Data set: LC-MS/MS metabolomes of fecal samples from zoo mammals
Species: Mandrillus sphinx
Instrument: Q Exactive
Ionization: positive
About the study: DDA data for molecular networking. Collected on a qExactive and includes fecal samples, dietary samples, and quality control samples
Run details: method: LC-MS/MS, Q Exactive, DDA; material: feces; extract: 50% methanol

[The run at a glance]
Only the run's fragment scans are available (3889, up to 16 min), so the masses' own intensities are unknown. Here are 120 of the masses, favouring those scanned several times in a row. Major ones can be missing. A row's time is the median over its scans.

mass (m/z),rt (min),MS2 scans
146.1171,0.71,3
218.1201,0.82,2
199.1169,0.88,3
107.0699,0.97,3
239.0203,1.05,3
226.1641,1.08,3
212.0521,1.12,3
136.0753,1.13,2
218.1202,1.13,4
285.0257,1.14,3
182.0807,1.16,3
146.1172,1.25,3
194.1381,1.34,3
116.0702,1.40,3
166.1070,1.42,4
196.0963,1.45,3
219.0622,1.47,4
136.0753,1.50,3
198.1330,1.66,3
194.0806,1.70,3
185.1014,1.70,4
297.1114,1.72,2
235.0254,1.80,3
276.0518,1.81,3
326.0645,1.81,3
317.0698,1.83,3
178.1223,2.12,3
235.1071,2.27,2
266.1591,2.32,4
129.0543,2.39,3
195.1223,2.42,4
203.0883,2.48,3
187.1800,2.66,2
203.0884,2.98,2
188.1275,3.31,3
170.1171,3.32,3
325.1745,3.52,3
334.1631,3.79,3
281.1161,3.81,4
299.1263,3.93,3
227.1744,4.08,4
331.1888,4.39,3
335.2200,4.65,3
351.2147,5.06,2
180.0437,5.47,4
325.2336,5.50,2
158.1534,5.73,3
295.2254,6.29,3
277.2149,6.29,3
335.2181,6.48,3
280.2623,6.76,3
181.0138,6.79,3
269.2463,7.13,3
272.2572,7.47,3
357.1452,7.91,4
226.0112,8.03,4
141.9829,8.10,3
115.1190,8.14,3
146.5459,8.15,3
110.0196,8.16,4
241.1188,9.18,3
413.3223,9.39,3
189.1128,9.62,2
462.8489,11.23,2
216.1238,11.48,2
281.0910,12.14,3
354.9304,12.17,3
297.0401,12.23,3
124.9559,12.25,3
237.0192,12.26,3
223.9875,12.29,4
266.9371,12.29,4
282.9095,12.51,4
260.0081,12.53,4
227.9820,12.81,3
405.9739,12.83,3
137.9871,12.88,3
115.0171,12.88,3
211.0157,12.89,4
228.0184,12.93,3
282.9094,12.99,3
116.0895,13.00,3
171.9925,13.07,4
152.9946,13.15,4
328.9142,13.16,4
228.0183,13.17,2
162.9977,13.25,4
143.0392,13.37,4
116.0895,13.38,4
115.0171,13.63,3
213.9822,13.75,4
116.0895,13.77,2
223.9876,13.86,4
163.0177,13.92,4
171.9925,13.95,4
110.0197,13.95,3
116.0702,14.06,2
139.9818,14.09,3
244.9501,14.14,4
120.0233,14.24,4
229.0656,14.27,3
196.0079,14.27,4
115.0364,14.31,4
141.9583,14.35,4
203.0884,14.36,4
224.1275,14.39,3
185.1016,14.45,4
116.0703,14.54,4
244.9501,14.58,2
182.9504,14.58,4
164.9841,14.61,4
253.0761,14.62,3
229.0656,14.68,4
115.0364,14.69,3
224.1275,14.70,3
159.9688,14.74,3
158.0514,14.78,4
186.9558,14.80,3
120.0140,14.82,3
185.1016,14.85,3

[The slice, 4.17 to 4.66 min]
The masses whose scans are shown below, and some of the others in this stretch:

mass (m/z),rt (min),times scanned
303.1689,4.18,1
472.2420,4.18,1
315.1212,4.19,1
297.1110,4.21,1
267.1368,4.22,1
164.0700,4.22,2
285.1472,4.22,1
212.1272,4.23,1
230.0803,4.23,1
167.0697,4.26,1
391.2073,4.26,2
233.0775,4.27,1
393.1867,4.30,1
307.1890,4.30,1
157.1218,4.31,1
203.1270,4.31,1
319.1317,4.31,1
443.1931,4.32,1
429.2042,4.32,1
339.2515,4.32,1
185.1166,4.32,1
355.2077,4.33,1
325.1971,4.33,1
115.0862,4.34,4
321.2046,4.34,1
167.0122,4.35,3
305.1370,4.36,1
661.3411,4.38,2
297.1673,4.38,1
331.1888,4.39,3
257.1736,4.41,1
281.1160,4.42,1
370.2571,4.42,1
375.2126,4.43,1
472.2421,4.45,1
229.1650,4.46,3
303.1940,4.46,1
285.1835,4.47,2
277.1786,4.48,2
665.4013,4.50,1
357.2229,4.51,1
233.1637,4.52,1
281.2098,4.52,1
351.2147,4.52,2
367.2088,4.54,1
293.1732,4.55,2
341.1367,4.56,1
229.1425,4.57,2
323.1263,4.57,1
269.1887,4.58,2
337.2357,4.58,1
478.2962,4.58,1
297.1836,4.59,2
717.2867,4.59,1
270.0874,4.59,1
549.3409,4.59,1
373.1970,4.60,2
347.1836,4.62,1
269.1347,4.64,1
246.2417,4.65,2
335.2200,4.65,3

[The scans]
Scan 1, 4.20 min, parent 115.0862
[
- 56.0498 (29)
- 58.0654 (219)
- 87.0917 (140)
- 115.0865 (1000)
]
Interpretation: Tentatively 1,3-Dimethyl-2-imidazolidinone, CN1CCN(C)C1=O (C5H10N2O, [M+H]+).
Candidates for C5H10N2O [M+H]+, with the chance of each: 1,3-Dimethyl-2-imidazolidinone, CN1CCN(C)C1=O, p=68%; 1-methylpiperazin-2-one, CN1CCNCC1=O, p=7%; something else, p=25%
Assigned peaks: 56.0498 = C3H6N+; 58.0654 = C3H8N+; 87.0917 = C4H11N2+; 115.0865 = precursor

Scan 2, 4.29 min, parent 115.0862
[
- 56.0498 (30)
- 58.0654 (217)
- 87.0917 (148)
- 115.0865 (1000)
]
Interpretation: Tentatively 1,3-Dimethyl-2-imidazolidinone, CN1CCN(C)C1=O (C5H10N2O, [M+H]+).
Candidates for C5H10N2O [M+H]+, with the chance of each: 1,3-Dimethyl-2-imidazolidinone, CN1CCN(C)C1=O, p=68%; 1-methylpiperazin-2-one, CN1CCNCC1=O, p=7%; something else, p=25%
Assigned peaks: 56.0498 = C3H6N+; 58.0654 = C3H8N+; 87.0917 = C4H11N2+; 115.0865 = precursor

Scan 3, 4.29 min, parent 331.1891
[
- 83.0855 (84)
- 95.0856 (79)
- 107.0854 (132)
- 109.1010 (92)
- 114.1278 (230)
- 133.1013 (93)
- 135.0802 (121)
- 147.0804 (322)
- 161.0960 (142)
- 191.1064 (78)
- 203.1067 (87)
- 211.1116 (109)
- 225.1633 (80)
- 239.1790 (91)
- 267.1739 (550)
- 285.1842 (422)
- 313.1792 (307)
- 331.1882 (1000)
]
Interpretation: The ion is C20H27O4+.
Assigned peaks: 83.0855 = C6H11+; 95.0856 = C7H11+; 107.0854 = C8H11+; 109.1010 = C8H13+; 133.1013 = C10H13+; 135.0802 = C9H11O+; 147.0804 = C10H11O+; 161.0960 = C11H13O+; 191.1064 = C12H15O2+; 203.1067 = C13H15O2+; 211.1116 = C15H15O+; 225.1633 = C17H21+; 239.1790 = C18H23+; 267.1739 = C19H23O+; 285.1842 = C19H25O2+; 313.1792 = C20H25O3+; 331.1882 = precursor

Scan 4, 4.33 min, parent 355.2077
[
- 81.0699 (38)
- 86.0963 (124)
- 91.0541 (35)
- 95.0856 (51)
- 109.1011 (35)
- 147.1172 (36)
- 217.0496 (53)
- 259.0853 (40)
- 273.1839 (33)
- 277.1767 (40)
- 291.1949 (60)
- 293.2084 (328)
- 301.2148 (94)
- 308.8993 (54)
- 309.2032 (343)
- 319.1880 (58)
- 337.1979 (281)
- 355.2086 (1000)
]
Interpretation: Mass differences fit H2O to 337.1979, 2 H2O to 319.1880, CH2O2 to 309.2032. By mass alone: 147.1172 C11H15+, 109.1011 C8H13+, 95.0856 C7H11+, 91.0541 C7H7+, 86.0963 C5H12N+, 81.0699 C6H9+. Often a marker: 86.0963 (leucine or isoleucine immonium); isomers are possible. Formula: undetermined. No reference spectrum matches.

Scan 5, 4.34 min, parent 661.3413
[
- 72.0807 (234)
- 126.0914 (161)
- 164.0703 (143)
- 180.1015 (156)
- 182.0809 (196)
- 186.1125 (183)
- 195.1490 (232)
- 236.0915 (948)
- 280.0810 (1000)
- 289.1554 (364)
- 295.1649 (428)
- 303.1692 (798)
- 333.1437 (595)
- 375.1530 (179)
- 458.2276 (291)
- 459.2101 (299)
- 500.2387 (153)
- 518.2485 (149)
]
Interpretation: Ion formula probably C33H49N4O10+. Another ion of the same compound would help confirm this.
Assigned peaks: 72.0807 = C4H10N+; 126.0914 = C7H12NO+; 164.0703 = C9H10NO2+; 180.1015 = C10H14NO2+; 182.0809 = C9H12NO3+; 186.1125 = C9H16NO3+; 195.1490 = C11H19N2O+; 236.0915 = C12H14NO4+; 280.0810 = C13H14NO6+; 289.1554 = C16H21N2O3+; 295.1649 = C15H23N2O4+; 303.1692 = C17H23N2O3+; 333.1437 = C17H21N2O5+; 375.1530 = C16H25NO9+•; 458.2276 = C24H32N3O6+; 459.2101 = C21H33NO10+•; 500.2387 = C26H34N3O7+; 518.2485 = C26H36N3O8+

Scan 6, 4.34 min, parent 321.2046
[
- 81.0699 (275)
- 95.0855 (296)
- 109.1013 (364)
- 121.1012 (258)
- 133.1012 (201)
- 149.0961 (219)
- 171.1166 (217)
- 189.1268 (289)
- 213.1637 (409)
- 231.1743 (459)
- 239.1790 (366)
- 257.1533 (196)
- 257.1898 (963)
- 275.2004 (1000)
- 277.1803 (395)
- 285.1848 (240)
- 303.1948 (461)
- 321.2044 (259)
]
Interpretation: Ion C19H29O4+, likely [M+H]+ of C19H28O4; structure open.
Assigned peaks: 81.0699 = C6H9+; 95.0855 = C7H11+; 109.1013 = C8H13+; 121.1012 = C9H13+; 133.1012 = C10H13+; 149.0961 = C10H13O+; 171.1166 = C13H15+; 189.1268 = C13H17O+; 213.1637 = C16H21+; 231.1743 = C16H23O+; 239.1790 = C18H23+; 257.1533 = C17H21O2+; 257.1898 = C18H25O+; 275.2004 = C18H27O2+; 277.1803 = C17H25O3+; 285.1848 = C19H25O2+; 303.1948 = C19H27O3+; 321.2044 = precursor

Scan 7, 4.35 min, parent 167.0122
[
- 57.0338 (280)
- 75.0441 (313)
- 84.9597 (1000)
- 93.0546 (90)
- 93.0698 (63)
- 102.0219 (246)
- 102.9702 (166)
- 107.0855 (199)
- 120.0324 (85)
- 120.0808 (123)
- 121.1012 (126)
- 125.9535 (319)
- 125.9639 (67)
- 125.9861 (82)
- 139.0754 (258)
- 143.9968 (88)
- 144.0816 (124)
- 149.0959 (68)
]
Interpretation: Probably not a sample metabolite as such: calcium adduct ion, CaC5H7N2O2+. A better scan would help confirm this.

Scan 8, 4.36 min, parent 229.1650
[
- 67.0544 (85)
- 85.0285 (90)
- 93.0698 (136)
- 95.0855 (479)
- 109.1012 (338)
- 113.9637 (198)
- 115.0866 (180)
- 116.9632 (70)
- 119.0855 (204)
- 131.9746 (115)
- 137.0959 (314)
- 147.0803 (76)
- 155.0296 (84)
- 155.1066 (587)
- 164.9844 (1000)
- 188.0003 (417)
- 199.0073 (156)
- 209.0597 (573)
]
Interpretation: The ion is C10H21N4O2+. A better scan would help confirm this.

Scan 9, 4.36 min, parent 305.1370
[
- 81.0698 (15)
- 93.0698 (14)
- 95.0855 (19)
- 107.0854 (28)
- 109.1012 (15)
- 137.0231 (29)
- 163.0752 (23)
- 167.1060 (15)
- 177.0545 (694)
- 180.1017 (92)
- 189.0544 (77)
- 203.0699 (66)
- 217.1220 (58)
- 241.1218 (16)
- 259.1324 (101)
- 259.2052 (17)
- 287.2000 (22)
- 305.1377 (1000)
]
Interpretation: The ion is C17H21O5+.
Assigned peaks: 137.0231 = C7H5O3+; 177.0545 = C10H9O3+; 189.0544 = C11H9O3+; 203.0699 = C12H11O3+; 217.1220 = C14H17O2+; 259.1324 = C16H19O3+; 305.1377 = precursor

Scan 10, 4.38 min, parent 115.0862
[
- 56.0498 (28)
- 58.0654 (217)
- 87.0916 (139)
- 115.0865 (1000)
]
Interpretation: Tentatively 1,3-Dimethyl-2-imidazolidinone, CN1CCN(C)C1=O (C5H10N2O, [M+H]+).
Candidates for C5H10N2O [M+H]+, with the chance of each: 1,3-Dimethyl-2-imidazolidinone, CN1CCN(C)C1=O, p=68%; 1-methylpiperazin-2-one, CN1CCNCC1=O, p=7%; something else, p=25%
Assigned peaks: 56.0498 = C3H6N+; 58.0654 = C3H8N+; 87.0916 = C4H11N2+; 115.0865 = precursor

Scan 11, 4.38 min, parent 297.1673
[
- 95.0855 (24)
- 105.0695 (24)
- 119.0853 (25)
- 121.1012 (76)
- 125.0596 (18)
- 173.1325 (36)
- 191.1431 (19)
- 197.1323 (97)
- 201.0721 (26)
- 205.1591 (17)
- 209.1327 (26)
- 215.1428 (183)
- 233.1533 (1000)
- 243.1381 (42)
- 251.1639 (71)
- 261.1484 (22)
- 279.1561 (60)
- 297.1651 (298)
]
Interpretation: Ion C16H25O5+, likely [M+H]+ of C16H24O5; structure open.
Assigned peaks: 121.1012 = C9H13+; 197.1323 = C15H17+; 215.1428 = C15H19O+; 233.1533 = C15H21O2+; 243.1381 = C16H19O2+; 251.1639 = C15H23O3+

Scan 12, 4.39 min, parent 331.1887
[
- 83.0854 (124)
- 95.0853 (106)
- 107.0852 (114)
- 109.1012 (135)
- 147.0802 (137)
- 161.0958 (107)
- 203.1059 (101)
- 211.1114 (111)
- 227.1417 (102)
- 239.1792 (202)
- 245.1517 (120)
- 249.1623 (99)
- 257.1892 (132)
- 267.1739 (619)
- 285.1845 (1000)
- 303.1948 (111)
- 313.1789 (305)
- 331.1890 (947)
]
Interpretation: The ion is C20H27O4+.
Assigned peaks: 83.0854 = C6H11+; 95.0853 = C7H11+; 107.0852 = C8H11+; 109.1012 = C8H13+; 147.0802 = C10H11O+; 161.0958 = C11H13O+; 203.1059 = C13H15O2+; 211.1114 = C15H15O+; 239.1792 = C18H23+; 257.1892 = C18H25O+; 267.1739 = C19H23O+; 285.1845 = C19H25O2+; 303.1948 = C19H27O3+; 313.1789 = C20H25O3+; 331.1890 = precursor

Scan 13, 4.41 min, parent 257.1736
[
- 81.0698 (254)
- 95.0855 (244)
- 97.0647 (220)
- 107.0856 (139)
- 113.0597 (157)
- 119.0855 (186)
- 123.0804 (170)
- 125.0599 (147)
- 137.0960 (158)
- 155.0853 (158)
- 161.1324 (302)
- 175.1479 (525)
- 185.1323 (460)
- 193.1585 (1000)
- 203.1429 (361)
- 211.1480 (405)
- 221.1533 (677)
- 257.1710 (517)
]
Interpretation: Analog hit: Dodecanedioic acid | O=C(O)CCCCCCCCCCC(=O)O | [M+H]+ | delta +26.0157 | +C2H2. That gives C14H24O4 ([M+H]+). The scaffold is a hypothesis.
Assigned peaks: 81.0698 = C6H9+; 95.0855 = C7H11+; 97.0647 = C6H9O+; 107.0856 = C8H11+; 119.0855 = C9H11+; 123.0804 = C8H11O+; 137.0960 = C9H13O+; 161.1324 = C12H17+; 175.1479 = C13H19+; 185.1323 = C14H17+; 193.1585 = C13H21O+; 203.1429 = C14H19O+; 221.1533 = C14H21O2+

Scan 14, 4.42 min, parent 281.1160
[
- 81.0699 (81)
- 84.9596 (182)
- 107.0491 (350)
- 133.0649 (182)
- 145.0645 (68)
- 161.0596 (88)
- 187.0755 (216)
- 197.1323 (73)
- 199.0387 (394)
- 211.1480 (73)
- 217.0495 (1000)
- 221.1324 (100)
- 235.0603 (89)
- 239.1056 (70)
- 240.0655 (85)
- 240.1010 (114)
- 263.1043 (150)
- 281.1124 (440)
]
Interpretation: The ion is C18H17O3+.

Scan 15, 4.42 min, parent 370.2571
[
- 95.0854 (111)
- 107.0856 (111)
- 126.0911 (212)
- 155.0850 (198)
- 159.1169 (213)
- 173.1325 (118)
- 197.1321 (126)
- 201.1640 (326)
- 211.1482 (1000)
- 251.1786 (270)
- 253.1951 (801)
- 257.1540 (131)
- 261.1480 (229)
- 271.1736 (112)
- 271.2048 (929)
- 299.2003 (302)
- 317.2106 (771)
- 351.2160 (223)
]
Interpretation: The ion is C20H36NO5+.
Assigned peaks: 95.0854 = C7H11+; 107.0856 = C8H11+; 155.0850 = C12H11+; 159.1169 = C12H15+; 173.1325 = C13H17+; 197.1321 = C15H17+; 201.1640 = C15H21+; 251.1786 = C19H23+; 253.1951 = C19H25+; 257.1540 = C17H21O2+; 271.2048 = C19H27O+; 299.2003 = C20H27O2+; 317.2106 = C20H29O3+

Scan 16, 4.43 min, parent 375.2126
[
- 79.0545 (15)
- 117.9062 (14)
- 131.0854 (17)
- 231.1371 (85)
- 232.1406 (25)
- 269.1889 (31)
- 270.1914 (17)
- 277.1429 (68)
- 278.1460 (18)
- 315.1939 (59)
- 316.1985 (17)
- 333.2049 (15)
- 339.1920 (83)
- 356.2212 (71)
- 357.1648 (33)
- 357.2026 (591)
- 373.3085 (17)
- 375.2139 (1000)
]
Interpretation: Ion C20H32NaO5+, likely [M+Na]+ of C20H32O5; structure open.
Candidates for C20H32O5 [M+Na]+, with the chance of each: PGI2, CCCCCC(O)C=CC1C(O)CC2OC(=CCCCC(=O)O)CC21, p=21%; 15-keto Prostaglandin E1, CCCCCC(=O)C=CC1C(O)CC(=O)C1CCCCCCC(=O)O, p=21%; Prostaglandin H2, CCCCCC(O)C=CC1C2CC(OO2)C1CC=CCCCC(=O)O, p=4%; something else, p=54%
Assigned peaks: 231.1371 = C15H19O2+; 269.1889 = C19H25O+; 277.1429 = C16H21O4+; 315.1939 = C18H28NaO3+; 357.2026 = C20H30NaO4+; 375.2139 = precursor

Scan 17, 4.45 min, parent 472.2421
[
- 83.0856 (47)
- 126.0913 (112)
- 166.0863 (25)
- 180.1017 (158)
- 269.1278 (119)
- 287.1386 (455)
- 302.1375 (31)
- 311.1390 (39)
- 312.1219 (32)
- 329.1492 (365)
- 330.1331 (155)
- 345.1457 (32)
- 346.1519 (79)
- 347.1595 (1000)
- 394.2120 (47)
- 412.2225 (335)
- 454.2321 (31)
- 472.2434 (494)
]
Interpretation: Ion C25H34N3O6+, likely [M+H]+ of C25H33N3O6; structure open.
Assigned peaks: 83.0856 = C6H11+; 126.0913 = C7H12NO+; 180.1017 = C10H14NO2+; 269.1278 = C16H17N2O2+; 287.1386 = C16H19N2O3+; 329.1492 = C18H21N2O4+; 330.1331 = C18H20NO5+; 347.1595 = C18H23N2O5+; 394.2120 = C23H28N3O3+; 412.2225 = C23H30N3O4+; 472.2434 = precursor

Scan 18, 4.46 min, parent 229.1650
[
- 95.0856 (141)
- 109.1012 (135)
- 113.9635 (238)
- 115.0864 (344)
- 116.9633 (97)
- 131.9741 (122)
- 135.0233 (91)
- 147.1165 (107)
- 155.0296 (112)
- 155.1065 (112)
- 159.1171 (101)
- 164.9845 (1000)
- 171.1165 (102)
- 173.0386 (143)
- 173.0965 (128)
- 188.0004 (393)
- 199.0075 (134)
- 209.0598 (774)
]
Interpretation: The ion is C10H21N4O2+. A better scan would help confirm this. Some main peaks are unassigned, so the spectrum may be mixed.

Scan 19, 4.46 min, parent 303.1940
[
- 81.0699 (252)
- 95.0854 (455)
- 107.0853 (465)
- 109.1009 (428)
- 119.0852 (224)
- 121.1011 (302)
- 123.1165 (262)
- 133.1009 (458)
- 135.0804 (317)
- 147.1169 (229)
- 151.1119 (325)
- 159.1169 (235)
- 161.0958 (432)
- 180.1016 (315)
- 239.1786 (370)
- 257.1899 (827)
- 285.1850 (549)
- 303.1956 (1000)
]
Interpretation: The ion is C19H27O3+.
Assigned peaks: 81.0699 = C6H9+; 95.0854 = C7H11+; 107.0853 = C8H11+; 109.1009 = C8H13+; 119.0852 = C9H11+; 121.1011 = C9H13+; 123.1165 = C9H15+; 133.1009 = C10H13+; 135.0804 = C9H11O+; 147.1169 = C11H15+; 151.1119 = C10H15O+; 159.1169 = C12H15+; 161.0958 = C11H13O+; 239.1786 = C18H23+; 257.1899 = C18H25O+; 285.1850 = C19H25O2+; 303.1956 = precursor

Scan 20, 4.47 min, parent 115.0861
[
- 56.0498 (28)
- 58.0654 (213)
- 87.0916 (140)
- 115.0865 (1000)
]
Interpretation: Tentatively 1,3-Dimethyl-2-imidazolidinone, CN1CCN(C)C1=O (C5H10N2O, [M+H]+).
Candidates for C5H10N2O [M+H]+, with the chance of each: 1,3-Dimethyl-2-imidazolidinone, CN1CCN(C)C1=O, p=68%; 1-methylpiperazin-2-one, CN1CCNCC1=O, p=7%; something else, p=25%
Assigned peaks: 56.0498 = C3H6N+; 58.0654 = C3H8N+; 87.0916 = C4H11N2+; 115.0865 = precursor

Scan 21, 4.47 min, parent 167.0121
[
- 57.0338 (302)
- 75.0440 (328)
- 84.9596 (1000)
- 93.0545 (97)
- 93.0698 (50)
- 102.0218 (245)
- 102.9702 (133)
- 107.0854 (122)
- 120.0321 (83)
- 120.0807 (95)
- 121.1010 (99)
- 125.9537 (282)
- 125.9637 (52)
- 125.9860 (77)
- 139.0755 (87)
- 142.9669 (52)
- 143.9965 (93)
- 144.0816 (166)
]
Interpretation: Likely inorganic or metal-containing ion. A better scan would help confirm this.

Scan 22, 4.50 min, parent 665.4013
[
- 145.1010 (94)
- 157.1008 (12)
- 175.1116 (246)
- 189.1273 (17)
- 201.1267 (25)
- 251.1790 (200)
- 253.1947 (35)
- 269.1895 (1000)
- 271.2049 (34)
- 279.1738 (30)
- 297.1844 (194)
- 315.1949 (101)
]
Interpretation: The ion is C40H57O8+.
Assigned peaks: 145.1010 = C11H13+; 175.1116 = C12H15O+; 251.1790 = C19H23+; 269.1895 = C19H25O+; 297.1844 = C20H25O2+; 315.1949 = C20H27O3+

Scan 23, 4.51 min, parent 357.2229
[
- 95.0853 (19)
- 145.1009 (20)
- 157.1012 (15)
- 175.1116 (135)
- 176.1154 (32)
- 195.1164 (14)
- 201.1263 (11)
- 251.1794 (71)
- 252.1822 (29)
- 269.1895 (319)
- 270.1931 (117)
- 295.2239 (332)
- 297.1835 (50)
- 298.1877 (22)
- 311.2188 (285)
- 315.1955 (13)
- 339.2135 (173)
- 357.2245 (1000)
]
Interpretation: Mass differences fit H2O to 339.2135, CH2O2 to 311.2188. By mass alone: 145.1009 C11H13+, 95.0853 C7H11+. Formula: undetermined. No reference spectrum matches.

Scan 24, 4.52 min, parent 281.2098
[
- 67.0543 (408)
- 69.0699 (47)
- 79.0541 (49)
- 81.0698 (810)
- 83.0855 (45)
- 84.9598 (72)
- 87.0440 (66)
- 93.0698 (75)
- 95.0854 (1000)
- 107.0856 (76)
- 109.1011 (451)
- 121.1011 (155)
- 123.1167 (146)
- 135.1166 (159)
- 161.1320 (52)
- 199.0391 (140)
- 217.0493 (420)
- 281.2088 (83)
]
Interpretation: The ion is C17H29O3+.
Assigned peaks: 67.0543 = C5H7+; 69.0699 = C5H9+; 79.0541 = C6H7+; 81.0698 = C6H9+; 83.0855 = C6H11+; 87.0440 = C4H7O2+; 93.0698 = C7H9+; 95.0854 = C7H11+; 107.0856 = C8H11+; 109.1011 = C8H13+; 121.1011 = C9H13+; 123.1167 = C9H15+; 135.1166 = C10H15+; 161.1320 = C12H17+; 281.2088 = precursor

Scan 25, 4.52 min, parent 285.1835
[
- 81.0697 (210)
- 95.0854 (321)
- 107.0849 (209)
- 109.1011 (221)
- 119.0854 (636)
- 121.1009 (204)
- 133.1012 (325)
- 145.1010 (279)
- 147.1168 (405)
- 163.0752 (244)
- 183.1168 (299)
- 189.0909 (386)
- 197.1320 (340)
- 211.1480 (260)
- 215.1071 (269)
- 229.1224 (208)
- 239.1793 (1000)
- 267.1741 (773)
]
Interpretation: The ion is C19H25O2+.
Assigned peaks: 81.0697 = C6H9+; 95.0854 = C7H11+; 107.0849 = C8H11+; 109.1011 = C8H13+; 119.0854 = C9H11+; 121.1009 = C9H13+; 133.1012 = C10H13+; 145.1010 = C11H13+; 147.1168 = C11H15+; 163.0752 = C10H11O2+; 183.1168 = C14H15+; 189.0909 = C12H13O2+; 197.1320 = C15H17+; 211.1480 = C16H19+; 215.1071 = C14H15O2+; 229.1224 = C15H17O2+; 239.1793 = C18H23+; 267.1741 = C19H23O+

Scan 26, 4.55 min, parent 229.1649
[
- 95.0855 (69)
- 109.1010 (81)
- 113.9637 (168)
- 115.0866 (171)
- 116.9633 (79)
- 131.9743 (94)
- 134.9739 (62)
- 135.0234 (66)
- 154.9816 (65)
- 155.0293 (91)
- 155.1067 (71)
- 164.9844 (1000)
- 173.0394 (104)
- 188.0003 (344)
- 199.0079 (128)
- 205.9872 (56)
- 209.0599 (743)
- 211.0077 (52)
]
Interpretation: The ion is C10H21N4O2+. A better scan would help confirm this. Some main peaks are unassigned, so the spectrum may be mixed.

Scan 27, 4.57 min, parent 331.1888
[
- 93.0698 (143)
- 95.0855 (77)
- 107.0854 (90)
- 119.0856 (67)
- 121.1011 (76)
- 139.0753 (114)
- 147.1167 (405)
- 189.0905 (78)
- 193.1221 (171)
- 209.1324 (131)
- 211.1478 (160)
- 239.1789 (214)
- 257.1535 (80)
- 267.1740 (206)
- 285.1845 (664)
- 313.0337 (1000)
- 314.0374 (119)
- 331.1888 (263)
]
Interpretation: Ion C20H27O4+, likely [M+H]+ of C20H26O4; structure open.
Assigned peaks: 93.0698 = C7H9+; 95.0855 = C7H11+; 107.0854 = C8H11+; 119.0856 = C9H11+; 121.1011 = C9H13+; 139.0753 = C8H11O2+; 147.1167 = C11H15+; 189.0905 = C12H13O2+; 193.1221 = C12H17O2+; 209.1324 = C16H17+; 211.1478 = C16H19+; 239.1789 = C18H23+; 257.1535 = C17H21O2+; 267.1740 = C19H23O+; 285.1845 = C19H25O2+; 331.1888 = precursor

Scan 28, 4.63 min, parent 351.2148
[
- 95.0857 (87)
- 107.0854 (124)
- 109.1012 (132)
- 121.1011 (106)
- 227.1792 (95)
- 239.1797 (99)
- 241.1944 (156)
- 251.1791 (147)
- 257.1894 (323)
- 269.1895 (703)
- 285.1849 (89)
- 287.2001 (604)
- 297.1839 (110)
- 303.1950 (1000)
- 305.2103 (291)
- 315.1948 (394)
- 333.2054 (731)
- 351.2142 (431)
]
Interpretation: The ion is C20H31O5+.
Assigned peaks: 95.0857 = C7H11+; 107.0854 = C8H11+; 109.1012 = C8H13+; 121.1011 = C9H13+; 227.1792 = C17H23+; 239.1797 = C18H23+; 241.1944 = C18H25+; 251.1791 = C19H23+; 257.1894 = C18H25O+; 269.1895 = C19H25O+; 285.1849 = C19H25O2+; 287.2001 = C19H27O2+; 297.1839 = C20H25O2+; 303.1950 = C19H27O3+; 305.2103 = C19H29O3+; 315.1948 = C20H27O3+; 333.2054 = C20H29O4+; 351.2142 = precursor

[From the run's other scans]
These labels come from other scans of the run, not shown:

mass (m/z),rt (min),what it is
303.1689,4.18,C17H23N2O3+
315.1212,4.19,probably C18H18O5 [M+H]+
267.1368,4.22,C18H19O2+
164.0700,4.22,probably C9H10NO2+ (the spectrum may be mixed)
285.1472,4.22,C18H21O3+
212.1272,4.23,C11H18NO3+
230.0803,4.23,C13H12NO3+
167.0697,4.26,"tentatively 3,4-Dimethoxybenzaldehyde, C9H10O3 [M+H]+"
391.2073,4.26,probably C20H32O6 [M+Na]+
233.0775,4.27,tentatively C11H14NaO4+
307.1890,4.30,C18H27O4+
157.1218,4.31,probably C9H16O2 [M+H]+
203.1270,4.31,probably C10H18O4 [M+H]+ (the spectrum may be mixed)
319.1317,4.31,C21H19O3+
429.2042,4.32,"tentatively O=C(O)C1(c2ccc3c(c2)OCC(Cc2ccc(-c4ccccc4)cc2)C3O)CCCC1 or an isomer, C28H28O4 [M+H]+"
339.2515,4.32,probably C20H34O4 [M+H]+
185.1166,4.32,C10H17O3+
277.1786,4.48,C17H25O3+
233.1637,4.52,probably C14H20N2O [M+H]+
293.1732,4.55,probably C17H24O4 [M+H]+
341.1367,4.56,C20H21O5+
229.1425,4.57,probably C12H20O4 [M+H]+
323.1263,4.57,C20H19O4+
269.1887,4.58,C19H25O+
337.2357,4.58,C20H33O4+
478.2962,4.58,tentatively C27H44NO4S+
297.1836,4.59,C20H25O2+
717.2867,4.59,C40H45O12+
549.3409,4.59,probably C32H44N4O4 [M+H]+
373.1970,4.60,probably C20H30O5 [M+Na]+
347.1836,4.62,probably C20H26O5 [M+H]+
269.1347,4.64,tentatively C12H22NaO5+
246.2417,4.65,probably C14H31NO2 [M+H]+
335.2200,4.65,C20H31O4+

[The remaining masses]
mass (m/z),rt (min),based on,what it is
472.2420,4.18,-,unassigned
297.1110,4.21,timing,probably [M+H-H2O]+ of the molecule that gives 315.1212 (C18H18O5)
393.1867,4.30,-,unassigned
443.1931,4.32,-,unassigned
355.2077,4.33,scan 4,unassigned
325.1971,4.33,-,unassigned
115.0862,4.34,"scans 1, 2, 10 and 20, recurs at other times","tentatively 1,3-Dimethyl-2-imidazolidinone, C5H10N2O [M+H]+ (perhaps background, or a peak's tail)"
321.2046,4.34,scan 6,probably C19H28O4 [M+H]+
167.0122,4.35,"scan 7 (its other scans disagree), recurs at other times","probably a calcium adduct ion (perhaps background, or a peak's tail)"
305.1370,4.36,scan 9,C17H21O5+
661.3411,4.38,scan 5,tentatively C33H49N4O10+
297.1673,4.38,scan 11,probably C16H24O5 [M+H]+
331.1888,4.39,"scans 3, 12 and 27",probably C20H26O4 [M+H]+
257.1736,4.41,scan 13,probably C14H24O4 [M+H]+
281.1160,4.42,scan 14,probably C18H17O3+
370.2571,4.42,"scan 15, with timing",probably [M+NH4]+ of the molecule that gives 375.2126 (C20H32O5)
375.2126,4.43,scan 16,probably C20H32O5 [M+Na]+
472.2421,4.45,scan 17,probably C25H33N3O6 [M+H]+
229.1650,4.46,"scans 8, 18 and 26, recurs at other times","probably C10H21N4O2+ (perhaps background, or a peak's tail)"
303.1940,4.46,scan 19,C19H27O3+
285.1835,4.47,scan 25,C19H25O2+
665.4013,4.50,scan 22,C40H57O8+
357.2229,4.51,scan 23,unassigned
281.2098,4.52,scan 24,C17H29O3+
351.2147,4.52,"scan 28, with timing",probably [M+H]+ of the molecule that gives 373.1970 (C20H30O5)
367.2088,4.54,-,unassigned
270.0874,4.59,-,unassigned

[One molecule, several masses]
- At 4.19 min, 2 masses probably come from one molecule, C18H18O5: 315.1212 [M+H]+ and 297.1110 [M+H-H2O]+.
- At 4.43 min, 2 masses probably come from one molecule, C20H32O5: 375.2126 [M+Na]+ and 370.2571 [M+NH4]+.
- At 4.60 min, 2 masses probably come from one molecule, C20H30O5: 373.1970 [M+Na]+ and 351.2147 [M+H]+.